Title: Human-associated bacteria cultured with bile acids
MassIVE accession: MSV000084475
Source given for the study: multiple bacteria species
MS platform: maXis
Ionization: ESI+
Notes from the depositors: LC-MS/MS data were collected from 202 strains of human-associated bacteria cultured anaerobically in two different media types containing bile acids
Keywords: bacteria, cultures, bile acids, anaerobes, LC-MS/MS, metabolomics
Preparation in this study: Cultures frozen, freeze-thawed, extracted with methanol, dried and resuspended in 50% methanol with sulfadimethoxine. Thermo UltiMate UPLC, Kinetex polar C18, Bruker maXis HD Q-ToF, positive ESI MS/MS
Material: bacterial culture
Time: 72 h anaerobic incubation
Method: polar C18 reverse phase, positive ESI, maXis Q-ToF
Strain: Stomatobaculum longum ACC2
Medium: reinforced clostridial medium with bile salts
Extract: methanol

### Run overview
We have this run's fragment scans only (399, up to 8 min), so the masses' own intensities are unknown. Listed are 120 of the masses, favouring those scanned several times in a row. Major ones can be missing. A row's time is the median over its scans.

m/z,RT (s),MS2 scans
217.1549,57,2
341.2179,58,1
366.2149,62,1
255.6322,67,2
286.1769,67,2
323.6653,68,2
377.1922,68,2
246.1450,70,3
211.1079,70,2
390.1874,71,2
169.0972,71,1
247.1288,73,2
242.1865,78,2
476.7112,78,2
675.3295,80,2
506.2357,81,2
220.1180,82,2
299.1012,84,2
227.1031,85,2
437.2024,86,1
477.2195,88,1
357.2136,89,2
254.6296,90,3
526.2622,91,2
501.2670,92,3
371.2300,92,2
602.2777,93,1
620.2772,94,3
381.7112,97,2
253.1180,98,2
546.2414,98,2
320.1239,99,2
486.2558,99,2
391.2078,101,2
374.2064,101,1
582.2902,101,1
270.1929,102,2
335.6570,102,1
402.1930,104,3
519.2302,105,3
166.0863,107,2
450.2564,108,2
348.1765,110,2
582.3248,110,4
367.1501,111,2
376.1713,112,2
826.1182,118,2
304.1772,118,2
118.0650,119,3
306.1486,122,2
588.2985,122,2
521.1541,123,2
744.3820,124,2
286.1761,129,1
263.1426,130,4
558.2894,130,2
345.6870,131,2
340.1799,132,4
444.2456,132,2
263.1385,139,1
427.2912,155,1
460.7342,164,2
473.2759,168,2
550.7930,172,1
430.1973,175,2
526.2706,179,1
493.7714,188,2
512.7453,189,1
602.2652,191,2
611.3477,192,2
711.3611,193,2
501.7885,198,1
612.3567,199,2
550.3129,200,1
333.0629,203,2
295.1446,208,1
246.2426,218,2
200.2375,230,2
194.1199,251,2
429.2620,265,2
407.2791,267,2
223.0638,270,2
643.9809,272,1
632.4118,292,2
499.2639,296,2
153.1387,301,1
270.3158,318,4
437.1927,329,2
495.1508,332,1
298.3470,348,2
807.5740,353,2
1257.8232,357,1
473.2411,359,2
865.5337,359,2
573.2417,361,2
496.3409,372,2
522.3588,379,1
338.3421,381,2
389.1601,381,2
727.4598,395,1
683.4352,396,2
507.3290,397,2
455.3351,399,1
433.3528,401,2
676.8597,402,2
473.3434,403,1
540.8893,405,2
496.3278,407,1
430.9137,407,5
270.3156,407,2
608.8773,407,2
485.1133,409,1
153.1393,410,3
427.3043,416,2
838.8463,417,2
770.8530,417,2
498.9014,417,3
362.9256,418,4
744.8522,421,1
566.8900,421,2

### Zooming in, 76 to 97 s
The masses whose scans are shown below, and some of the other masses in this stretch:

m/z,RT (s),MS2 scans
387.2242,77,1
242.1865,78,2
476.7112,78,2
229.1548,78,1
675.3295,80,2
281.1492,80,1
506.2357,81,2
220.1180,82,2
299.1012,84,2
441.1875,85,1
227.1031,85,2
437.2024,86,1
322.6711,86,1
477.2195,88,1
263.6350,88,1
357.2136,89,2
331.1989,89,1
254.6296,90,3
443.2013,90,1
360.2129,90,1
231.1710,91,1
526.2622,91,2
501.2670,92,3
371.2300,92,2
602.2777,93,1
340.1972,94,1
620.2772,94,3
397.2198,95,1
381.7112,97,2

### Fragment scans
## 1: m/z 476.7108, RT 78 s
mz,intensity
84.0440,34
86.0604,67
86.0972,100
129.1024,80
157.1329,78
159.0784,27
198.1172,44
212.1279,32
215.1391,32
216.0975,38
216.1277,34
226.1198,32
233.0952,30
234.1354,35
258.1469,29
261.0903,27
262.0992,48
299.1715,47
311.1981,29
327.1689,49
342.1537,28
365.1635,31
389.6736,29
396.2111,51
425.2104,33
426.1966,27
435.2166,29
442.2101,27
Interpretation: Small ions: 129.1024 C6H13N2O+, 86.0972 C5H12N+, 86.0604 C4H8NO+, 84.0440 C4H6NO+. Often a marker: 86.0972 (leucine or isoleucine immonium), 84.0440 (glutamate or glutamine fragment); isomers are possible. Formula: undetermined. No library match.

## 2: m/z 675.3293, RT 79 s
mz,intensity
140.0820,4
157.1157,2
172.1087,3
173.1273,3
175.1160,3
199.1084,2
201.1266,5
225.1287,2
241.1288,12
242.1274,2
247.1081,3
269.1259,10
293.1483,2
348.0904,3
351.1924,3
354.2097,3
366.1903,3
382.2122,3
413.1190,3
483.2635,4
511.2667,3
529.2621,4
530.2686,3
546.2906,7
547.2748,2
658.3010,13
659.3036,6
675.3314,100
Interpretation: Likely formula C27H46N8O12 ([M+H]+, ion C27H47N8O12+). This scan alone may not settle the call.
Fragment ions: 140.0820: C6H10N3O+; 172.1087: C7H14N3O2+; 199.1084: C9H15N2O3+; 201.1266: C14H17O+; 225.1287: C16H17O+; 247.1081: C13H15N2O3+; 354.2097: C11H28N7O6+; 413.1190: C17H21N2O10+; 483.2635: C19H39N4O10+ (C8H8N4O2 lost); 658.3010: C27H44N7O12+ (NH3 lost); 675.3314: C27H47N8O12+ precursor
Ranked candidates for C27H46N8O12 [M+H]+: 12% CC(C)CC(NC(=O)C(CCC(=O)O)NC(=O)C(N)CCCN=C(N)N)C(=O)NC(CCC(=O)O)C(=O)NC(CCC(=O)O)C(=O)O; 3% CCC(C)C(NC(=O)C(CCC(=O)O)NC(=O)C(N)CCCNC(=N)N)C(=O)NC(CCC(=O)O)C(=O)NC(CCC(=O)O)C(=O)O (in silico); 85% other

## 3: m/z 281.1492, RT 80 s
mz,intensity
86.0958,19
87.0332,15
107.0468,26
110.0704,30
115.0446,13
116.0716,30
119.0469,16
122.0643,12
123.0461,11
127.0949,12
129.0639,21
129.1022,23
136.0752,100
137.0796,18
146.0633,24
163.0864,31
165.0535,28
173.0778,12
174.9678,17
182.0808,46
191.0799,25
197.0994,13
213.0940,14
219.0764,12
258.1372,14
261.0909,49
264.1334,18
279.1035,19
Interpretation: Likely formula C14H20N2O4 ([M+H]+, ion C14H21N2O4+). Some main peaks are unassigned, so the spectrum may be mixed.

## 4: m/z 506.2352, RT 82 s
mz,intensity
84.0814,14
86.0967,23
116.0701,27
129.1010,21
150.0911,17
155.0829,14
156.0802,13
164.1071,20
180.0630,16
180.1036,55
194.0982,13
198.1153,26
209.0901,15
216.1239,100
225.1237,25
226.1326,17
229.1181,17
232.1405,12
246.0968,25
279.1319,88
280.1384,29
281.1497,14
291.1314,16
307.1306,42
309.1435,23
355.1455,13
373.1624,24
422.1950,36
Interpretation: Likely formula C21H35N3O11 ([M+H]+, ion C21H36N3O11+).
Fragment ions: 84.0814: C5H10N+; 86.0967: C5H12N+; 116.0701: C5H10NO2+; 150.0911: C9H12NO+; 156.0802: C11H10N+; 164.1071: C10H14NO+; 198.1153: C13H14N2+•; 216.1239: C10H18NO4+; 225.1237: C11H17N2O3+; 226.1326: C14H16N3+; 229.1181: C10H17N2O4+; 246.0968: C10H16NO6+; 280.1384: C11H22NO7+; 281.1497: C14H21N2O4+; 309.1435: C15H21N2O5+ (C6H15NO6 lost); 373.1624: C16H25N2O8+ (C5H11NO3 lost)
Ranked candidates for C21H35N3O11 [M+H]+: 13% CC(C)C(NCC(=O)C(O)C(O)C(O)CO)C(=O)NC(CCC(=O)O)C(=O)N1CCCC1C(=O)O (in silico); 87% other

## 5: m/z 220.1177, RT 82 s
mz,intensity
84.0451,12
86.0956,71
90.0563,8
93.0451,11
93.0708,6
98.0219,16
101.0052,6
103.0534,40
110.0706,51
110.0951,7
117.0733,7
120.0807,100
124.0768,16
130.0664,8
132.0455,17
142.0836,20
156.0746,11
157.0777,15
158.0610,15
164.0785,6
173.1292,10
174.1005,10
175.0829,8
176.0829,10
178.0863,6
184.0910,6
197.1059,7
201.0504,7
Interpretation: Ion formula probably C9H18NO5+.
Fragment ions: 84.0451: C4H6NO+ (C5H12O4 lost); 86.0956: C5H12N+ (C4H6O5 lost); 93.0708: C7H9+; 103.0534: C8H7+; 120.0807: C8H10N+

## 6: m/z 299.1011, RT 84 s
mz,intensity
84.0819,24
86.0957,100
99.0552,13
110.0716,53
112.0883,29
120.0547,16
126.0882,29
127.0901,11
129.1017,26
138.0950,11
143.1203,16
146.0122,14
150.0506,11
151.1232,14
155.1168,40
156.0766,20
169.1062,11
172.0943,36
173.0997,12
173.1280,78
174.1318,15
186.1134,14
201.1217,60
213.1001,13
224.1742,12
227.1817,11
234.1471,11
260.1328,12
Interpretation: Neutral losses: C3H2O3 to 213.1001. Small ions: 120.0547 C6H6N3+, 99.0552 C4H7N2O+, 86.0957 C5H12N+. Often a marker: 86.0957 (leucine or isoleucine immonium); isomers are possible. Formula: undetermined. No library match.

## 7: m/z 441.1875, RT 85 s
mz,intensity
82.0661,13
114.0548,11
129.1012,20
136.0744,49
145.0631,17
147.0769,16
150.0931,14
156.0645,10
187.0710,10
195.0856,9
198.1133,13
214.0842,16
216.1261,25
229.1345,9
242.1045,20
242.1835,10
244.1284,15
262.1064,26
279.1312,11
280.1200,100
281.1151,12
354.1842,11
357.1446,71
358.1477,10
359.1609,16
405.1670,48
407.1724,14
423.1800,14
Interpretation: Ion formula probably C20H29N2O9+.
Fragment ions: 114.0548: C5H8NO2+; 147.0769: C5H11N2O3+; 187.0710: C7H11N2O4+; 195.0856: C7H15O6+; 198.1133: C10H16NO3+; 214.0842: C10H14O5+•; 216.1261: C13H16N2O+•; 229.1345: C14H17N2O+; 242.1045: C14H14N2O2+•; 262.1064: C14H16NO4+ (C6H13NO5 lost); 280.1200: C17H16N2O2+•; 357.1446: C19H21N2O5+; 359.1609: C19H23N2O5+; 405.1670: C20H25N2O7+ (2 H2O lost)
Ranked candidates for C20H28N2O9 [M+H]+: 8% O=C(CNC(Cc1ccc(O)cc1)C(=O)N1CCCC1C(=O)O)C(O)C(O)C(O)CO (in silico); 5% O=C(O)C1CCCN1C(=O)C(Cc1ccc(O)cc1)NCC1(O)OC(CO)C(O)C1O (in silico); 87% other

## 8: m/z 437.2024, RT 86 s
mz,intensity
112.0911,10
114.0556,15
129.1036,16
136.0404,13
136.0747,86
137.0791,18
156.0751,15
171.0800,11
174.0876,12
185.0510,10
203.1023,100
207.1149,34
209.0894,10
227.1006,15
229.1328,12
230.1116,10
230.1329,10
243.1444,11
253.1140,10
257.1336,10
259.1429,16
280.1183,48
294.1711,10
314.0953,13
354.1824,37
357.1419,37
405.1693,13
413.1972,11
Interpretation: Ion formula probably C20H29N4O7+. This scan alone may not settle the call.
Fragment ions: 114.0556: C5H8NO2+; 171.0800: C12H11O+; 174.0876: C6H12N3O3+; 203.1023: C8H15N2O4+; 229.1328: C14H17N2O+; 243.1444: C10H19N4O3+ (C10H10O4 lost); 253.1140: C7H17N4O6+ (C13H12O lost); 257.1336: C8H21N2O7+ (C12H8N2 lost); 259.1429: C15H19N2O2+ (C5H10N2O5 lost); 280.1183: C14H18NO5+ (C6H11N3O2 lost); 294.1711: C16H24NO4+ (C4H5N3O3 lost); 357.1419: C14H21N4O7+ (C6H8 lost)

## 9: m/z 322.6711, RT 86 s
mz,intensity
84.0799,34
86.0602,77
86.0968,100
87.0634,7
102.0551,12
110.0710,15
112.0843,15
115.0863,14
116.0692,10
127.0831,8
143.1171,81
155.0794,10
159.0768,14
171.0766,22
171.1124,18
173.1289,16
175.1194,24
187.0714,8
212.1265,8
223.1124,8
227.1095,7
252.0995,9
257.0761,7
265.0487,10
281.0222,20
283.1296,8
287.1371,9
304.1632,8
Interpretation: Small ions: 115.0863 C5H11N2O+, 110.0710 C5H8N3+, 102.0551 C4H8NO2+, 86.0968 C5H12N+, 86.0602 C4H8NO+, 84.0799 C5H10N+. Often a marker: 86.0968 (leucine or isoleucine immonium), 84.0799 (lysine or pipecolate immonium); isomers are possible. Formula: undetermined. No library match.

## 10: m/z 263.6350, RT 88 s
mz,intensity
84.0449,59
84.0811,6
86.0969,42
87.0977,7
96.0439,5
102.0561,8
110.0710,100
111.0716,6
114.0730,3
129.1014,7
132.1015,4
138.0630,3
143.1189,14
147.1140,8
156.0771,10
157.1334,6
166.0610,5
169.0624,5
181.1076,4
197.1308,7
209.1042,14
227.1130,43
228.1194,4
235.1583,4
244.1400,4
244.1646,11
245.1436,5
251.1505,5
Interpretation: Formula: undetermined. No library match.

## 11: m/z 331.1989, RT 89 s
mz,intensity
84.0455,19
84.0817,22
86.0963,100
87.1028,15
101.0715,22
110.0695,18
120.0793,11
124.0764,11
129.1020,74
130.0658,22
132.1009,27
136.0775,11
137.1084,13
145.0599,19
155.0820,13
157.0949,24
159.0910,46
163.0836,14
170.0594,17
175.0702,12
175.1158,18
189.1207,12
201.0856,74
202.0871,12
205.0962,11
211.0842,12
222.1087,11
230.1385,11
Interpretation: Likely formula C14H26N4O5 ([M+H]+, ion C14H27N4O5+). This scan alone may not settle the call.
Fragment ions: 84.0817: C5H10N+; 86.0963: C5H12N+; 101.0715: C4H9N2O+; 124.0764: C7H10NO+; 129.1020: C6H13N2O+; 130.0658: C9H8N+; 145.0599: C5H9N2O3+ (C9H18N2O2 lost); 155.0820: C7H11N2O2+ (C7H16N2O3 lost); 159.0910: C10H11N2+; 170.0594: C11H8NO+; 175.0702: C6H11N2O4+ (C8H16N2O lost); 205.0962: C11H13N2O2+; 211.0842: C10H13NO4+•; 222.1087: C7H16N3O5+ (C7H11N lost); 230.1385: C11H20NO4+ (C3H7N3O lost)

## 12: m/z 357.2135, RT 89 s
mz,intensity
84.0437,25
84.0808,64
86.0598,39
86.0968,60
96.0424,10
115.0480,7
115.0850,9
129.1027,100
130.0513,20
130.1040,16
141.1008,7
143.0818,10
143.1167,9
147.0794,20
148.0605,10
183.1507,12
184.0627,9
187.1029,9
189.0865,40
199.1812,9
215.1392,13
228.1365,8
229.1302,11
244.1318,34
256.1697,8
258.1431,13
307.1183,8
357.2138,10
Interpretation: [M+H]+ of C16H28N4O5; a weak lead is Ile-Pro-Gln, CCC(C)C(N)C(=O)N1CCCC1C(=O)NC(CCC(N)=O)C(=O)O or something close to it. This scan alone may not settle the call.
Fragment ions: 84.0437: C4H6NO+; 84.0808: C5H10N+; 86.0598: C4H8NO+; 86.0968: C5H12N+; 129.1027: C6H13N2O+; 143.0818: C6H11N2O2+; 148.0605: C5H10NO4+; 189.0865: C7H13N2O4+ (C9H16N2O lost); 199.1812: C11H23N2O+ (C5H6N2O4 lost); 215.1392: C10H19N2O3+ (C6H10N2O2 lost); 229.1302: C9H17N4O3+ (C7H12O2 lost); 357.2138: C16H29N4O5+ precursor
Ranked candidates for C16H28N4O5 [M+H]+: 35% Ile-Pro-Gln, CCC(C)C(N)C(=O)N1CCCC1C(=O)NC(CCC(N)=O)C(=O)O; 18% Leu-Pro-Gln, CC(C)CC(N)C(=O)N1CCCC1C(=O)NC(CCC(N)=O)C(=O)O; 47% other

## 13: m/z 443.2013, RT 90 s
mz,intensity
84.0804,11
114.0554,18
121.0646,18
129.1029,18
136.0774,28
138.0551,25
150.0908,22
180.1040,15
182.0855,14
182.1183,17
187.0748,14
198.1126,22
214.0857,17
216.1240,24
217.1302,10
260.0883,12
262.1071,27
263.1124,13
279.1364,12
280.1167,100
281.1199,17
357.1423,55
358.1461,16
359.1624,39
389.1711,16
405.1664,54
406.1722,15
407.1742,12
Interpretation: Likely formula C20H30N2O9 ([M+H]+, ion C20H31N2O9+).
Fragment ions: 84.0804: C5H10N+; 114.0554: C5H8NO2+; 121.0646: C8H9O+; 129.1029: C6H13N2O+; 138.0551: C7H8NO2+; 150.0908: C9H12NO+; 182.1183: C10H16NO2+; 187.0748: C12H11O2+; 198.1126: C10H16NO3+; 214.0857: C13H12NO2+; 216.1240: C10H18NO4+; 260.0883: C11H16O7+•; 262.1071: C14H16NO4+ (C6H15NO5 lost); 279.1364: C19H19O2+; 280.1167: C14H18NO5+ (C6H13NO4 lost); 389.1711: C20H25N2O6+ (3 H2O lost)
Ranked candidates for C20H30N2O9 [M+H]+: 6% CC(C)C(NC(=O)C(Cc1ccc(O)cc1)NCC(=O)C(O)C(O)C(O)CO)C(=O)O (in silico); 5% CC(C)C(NC(=O)C(Cc1ccc(O)cc1)NCC1(O)OC(CO)C(O)C1O)C(=O)O (in silico); 89% other

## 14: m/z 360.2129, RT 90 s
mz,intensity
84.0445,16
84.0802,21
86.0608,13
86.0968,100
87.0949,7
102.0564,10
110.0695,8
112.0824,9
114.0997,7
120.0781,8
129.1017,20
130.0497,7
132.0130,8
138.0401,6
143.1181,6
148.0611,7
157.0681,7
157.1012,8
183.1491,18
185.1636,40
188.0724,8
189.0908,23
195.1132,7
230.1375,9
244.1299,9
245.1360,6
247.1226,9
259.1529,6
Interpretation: Likely formula C16H29N3O6 ([M+H]+, ion C16H30N3O6+).
Fragment ions: 84.0445: C4H6NO+; 84.0802: C5H10N+; 86.0608: C4H8NO+; 86.0968: C5H12N+; 129.1017: C6H13N2O+; 130.0497: C5H8NO3+; 138.0401: C3H8NO5+; 143.1181: C7H15N2O+; 148.0611: C5H10NO4+; 157.1012: C12H13+; 183.1491: C10H19N2O+ (C6H11NO5 lost); 189.0908: C12H13O2+; 195.1132: C10H15N2O2+ (C6H15NO4 lost); 230.1375: C11H20NO4+ (C5H10N2O2 lost); 244.1299: C10H18N3O4+ (C6H12O2 lost); 259.1529: C13H23O5+ (C3H7N3O lost)
Ranked candidates for C16H29N3O6 [M+H]+: 14% Leu-Val-Glu, CC(C)CC(N)C(=O)NC(C(=O)NC(CCC(=O)O)C(=O)O)C(C)C; 12% Ile-Val-Glu, CCC(C)C(N)C(=O)NC(C(=O)NC(CCC(=O)O)C(=O)O)C(C)C; 8% Val-Ile-Glu, CCC(C)C(NC(=O)C(N)C(C)C)C(=O)NC(CCC(=O)O)C(=O)O; 7% Leu-Glu-Val, CC(C)CC(N)C(=O)NC(CCC(=O)O)C(=O)NC(C(=O)O)C(C)C; 4% CCCC(NC(=O)C(N)CC(C)C)C(=O)NC(CCC(=O)O)C(=O)O (in silico); 55% other

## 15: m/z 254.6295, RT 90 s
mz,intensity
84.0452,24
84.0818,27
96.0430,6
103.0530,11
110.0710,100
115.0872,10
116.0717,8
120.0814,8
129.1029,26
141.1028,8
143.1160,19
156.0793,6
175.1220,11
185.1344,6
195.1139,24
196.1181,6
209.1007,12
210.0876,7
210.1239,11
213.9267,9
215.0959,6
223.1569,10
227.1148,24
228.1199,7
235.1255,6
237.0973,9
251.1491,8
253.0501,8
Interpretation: Formula: undetermined. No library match.

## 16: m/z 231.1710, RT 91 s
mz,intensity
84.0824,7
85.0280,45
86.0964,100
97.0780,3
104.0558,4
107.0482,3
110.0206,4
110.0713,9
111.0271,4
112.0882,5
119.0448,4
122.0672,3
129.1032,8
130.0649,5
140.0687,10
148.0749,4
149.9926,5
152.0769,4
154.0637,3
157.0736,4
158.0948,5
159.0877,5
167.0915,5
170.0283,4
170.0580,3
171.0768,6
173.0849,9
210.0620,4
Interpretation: Ion formula probably C11H23N2O3+. Class: Carboxylic acids and derivatives.
Fragment ions: 85.0280: C4H5O2+ (C7H18N2O lost); 86.0964: C5H12N+ (C6H11NO3 lost); 129.1032: C6H13N2O+ (C5H10O2 lost)

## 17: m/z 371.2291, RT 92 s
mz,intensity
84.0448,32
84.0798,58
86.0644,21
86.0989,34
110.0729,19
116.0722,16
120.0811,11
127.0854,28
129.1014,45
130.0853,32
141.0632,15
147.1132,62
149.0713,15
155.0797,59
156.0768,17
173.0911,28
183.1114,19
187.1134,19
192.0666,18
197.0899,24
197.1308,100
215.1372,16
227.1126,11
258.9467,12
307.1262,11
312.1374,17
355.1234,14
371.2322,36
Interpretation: The ion is C17H31N4O5+. This scan alone may not settle the call.

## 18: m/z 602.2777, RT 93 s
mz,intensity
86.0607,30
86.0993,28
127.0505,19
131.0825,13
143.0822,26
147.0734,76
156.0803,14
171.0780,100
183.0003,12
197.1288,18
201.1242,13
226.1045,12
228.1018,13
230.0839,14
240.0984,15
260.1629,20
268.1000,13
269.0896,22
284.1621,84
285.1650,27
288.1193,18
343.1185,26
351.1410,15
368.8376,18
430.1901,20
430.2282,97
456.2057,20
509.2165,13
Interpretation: Likely formula C24H39N7O11 ([M+H]+, ion C24H40N7O11+). Class: Carboxylic acids and derivatives. This scan alone may not settle the call.
Fragment ions: 86.0607: C4H8NO+; 127.0505: C5H7N2O2+; 143.0822: C6H11N2O2+; 156.0803: C11H10N+; 197.1288: C10H17N2O2+; 201.1242: C9H17N2O3+; 228.1018: C14H14NO2+; 430.1901: C12H28N7O10+ (C12H12O lost); 456.2057: C14H30N7O10+ (C10H10O lost)

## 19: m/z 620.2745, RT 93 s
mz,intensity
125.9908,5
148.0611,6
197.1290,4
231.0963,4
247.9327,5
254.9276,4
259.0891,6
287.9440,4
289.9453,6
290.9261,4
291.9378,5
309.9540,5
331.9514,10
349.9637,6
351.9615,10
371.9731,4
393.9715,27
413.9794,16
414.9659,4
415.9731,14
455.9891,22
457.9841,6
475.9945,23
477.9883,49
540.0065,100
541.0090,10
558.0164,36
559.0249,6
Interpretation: Ion formula probably C25H42N5O13+. This scan alone may not settle the call. Some main peaks are unassigned, so the spectrum may be mixed.

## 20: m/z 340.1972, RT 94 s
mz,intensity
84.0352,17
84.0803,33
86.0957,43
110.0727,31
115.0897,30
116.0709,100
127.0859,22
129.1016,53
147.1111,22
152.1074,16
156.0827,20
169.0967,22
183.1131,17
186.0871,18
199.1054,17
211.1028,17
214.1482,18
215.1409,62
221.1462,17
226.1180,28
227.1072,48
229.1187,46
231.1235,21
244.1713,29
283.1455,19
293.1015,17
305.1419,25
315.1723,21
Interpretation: Small ions: 116.0709 C5H10NO2+, 86.0957 C5H12N+, 84.0803 C5H10N+. Often a marker: 86.0957 (leucine or isoleucine immonium), 84.0803 (lysine or pipecolate immonium); isomers are possible. Formula: undetermined. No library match.

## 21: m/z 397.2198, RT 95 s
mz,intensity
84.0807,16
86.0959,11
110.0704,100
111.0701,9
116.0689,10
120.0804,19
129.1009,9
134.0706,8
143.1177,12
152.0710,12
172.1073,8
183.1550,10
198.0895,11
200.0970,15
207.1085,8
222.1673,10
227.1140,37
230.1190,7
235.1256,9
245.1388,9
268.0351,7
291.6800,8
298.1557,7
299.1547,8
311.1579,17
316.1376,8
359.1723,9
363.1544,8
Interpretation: Ion formula probably C17H29N6O5+. This scan alone may not settle the call.
Fragment ions: 84.0807: C5H10N+; 86.0959: C5H12N+; 110.0704: C5H8N3+; 120.0804: C8H10N+; 134.0706: C7H8N3+; 143.1177: C7H15N2O+; 152.0710: C8H10NO2+; 172.1073: C7H14N3O2+; 207.1085: C6H15N4O4+ (C11H14N2O lost); 227.1140: C9H15N4O3+ (C8H14N2O2 lost); 311.1579: C13H21N5O4+•

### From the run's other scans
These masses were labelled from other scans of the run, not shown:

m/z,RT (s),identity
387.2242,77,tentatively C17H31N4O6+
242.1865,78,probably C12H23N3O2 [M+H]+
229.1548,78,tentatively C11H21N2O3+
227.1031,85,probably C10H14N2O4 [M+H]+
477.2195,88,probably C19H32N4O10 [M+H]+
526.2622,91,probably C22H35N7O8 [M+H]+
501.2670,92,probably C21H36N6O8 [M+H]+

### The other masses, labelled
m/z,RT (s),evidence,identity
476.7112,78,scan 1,no label
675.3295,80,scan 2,probably C27H46N8O12 [M+H]+
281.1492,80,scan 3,probably C14H20N2O4 [M+H]+ (the spectrum may be mixed)
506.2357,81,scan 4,probably C21H35N3O11 [M+H]+
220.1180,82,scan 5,tentatively C9H18NO5+
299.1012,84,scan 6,no label
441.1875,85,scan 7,tentatively C20H29N2O9+
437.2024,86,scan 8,tentatively C20H29N4O7+
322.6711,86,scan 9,no label
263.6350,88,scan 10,no label
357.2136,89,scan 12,"tentatively Ile-Pro-Gln or an isomer, C16H28N4O5 [M+H]+"
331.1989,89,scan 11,probably C14H26N4O5 [M+H]+
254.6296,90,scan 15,no label
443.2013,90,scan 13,probably C20H30N2O9 [M+H]+
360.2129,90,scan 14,probably C16H29N3O6 [M+H]+
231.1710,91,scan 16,tentatively C11H23N2O3+
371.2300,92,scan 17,probably C17H31N4O5+
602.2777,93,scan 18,probably C24H39N7O11 [M+H]+
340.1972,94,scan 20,no label
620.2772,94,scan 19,tentatively C25H42N5O13+ (the spectrum may be mixed)
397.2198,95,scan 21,tentatively C17H29N6O5+
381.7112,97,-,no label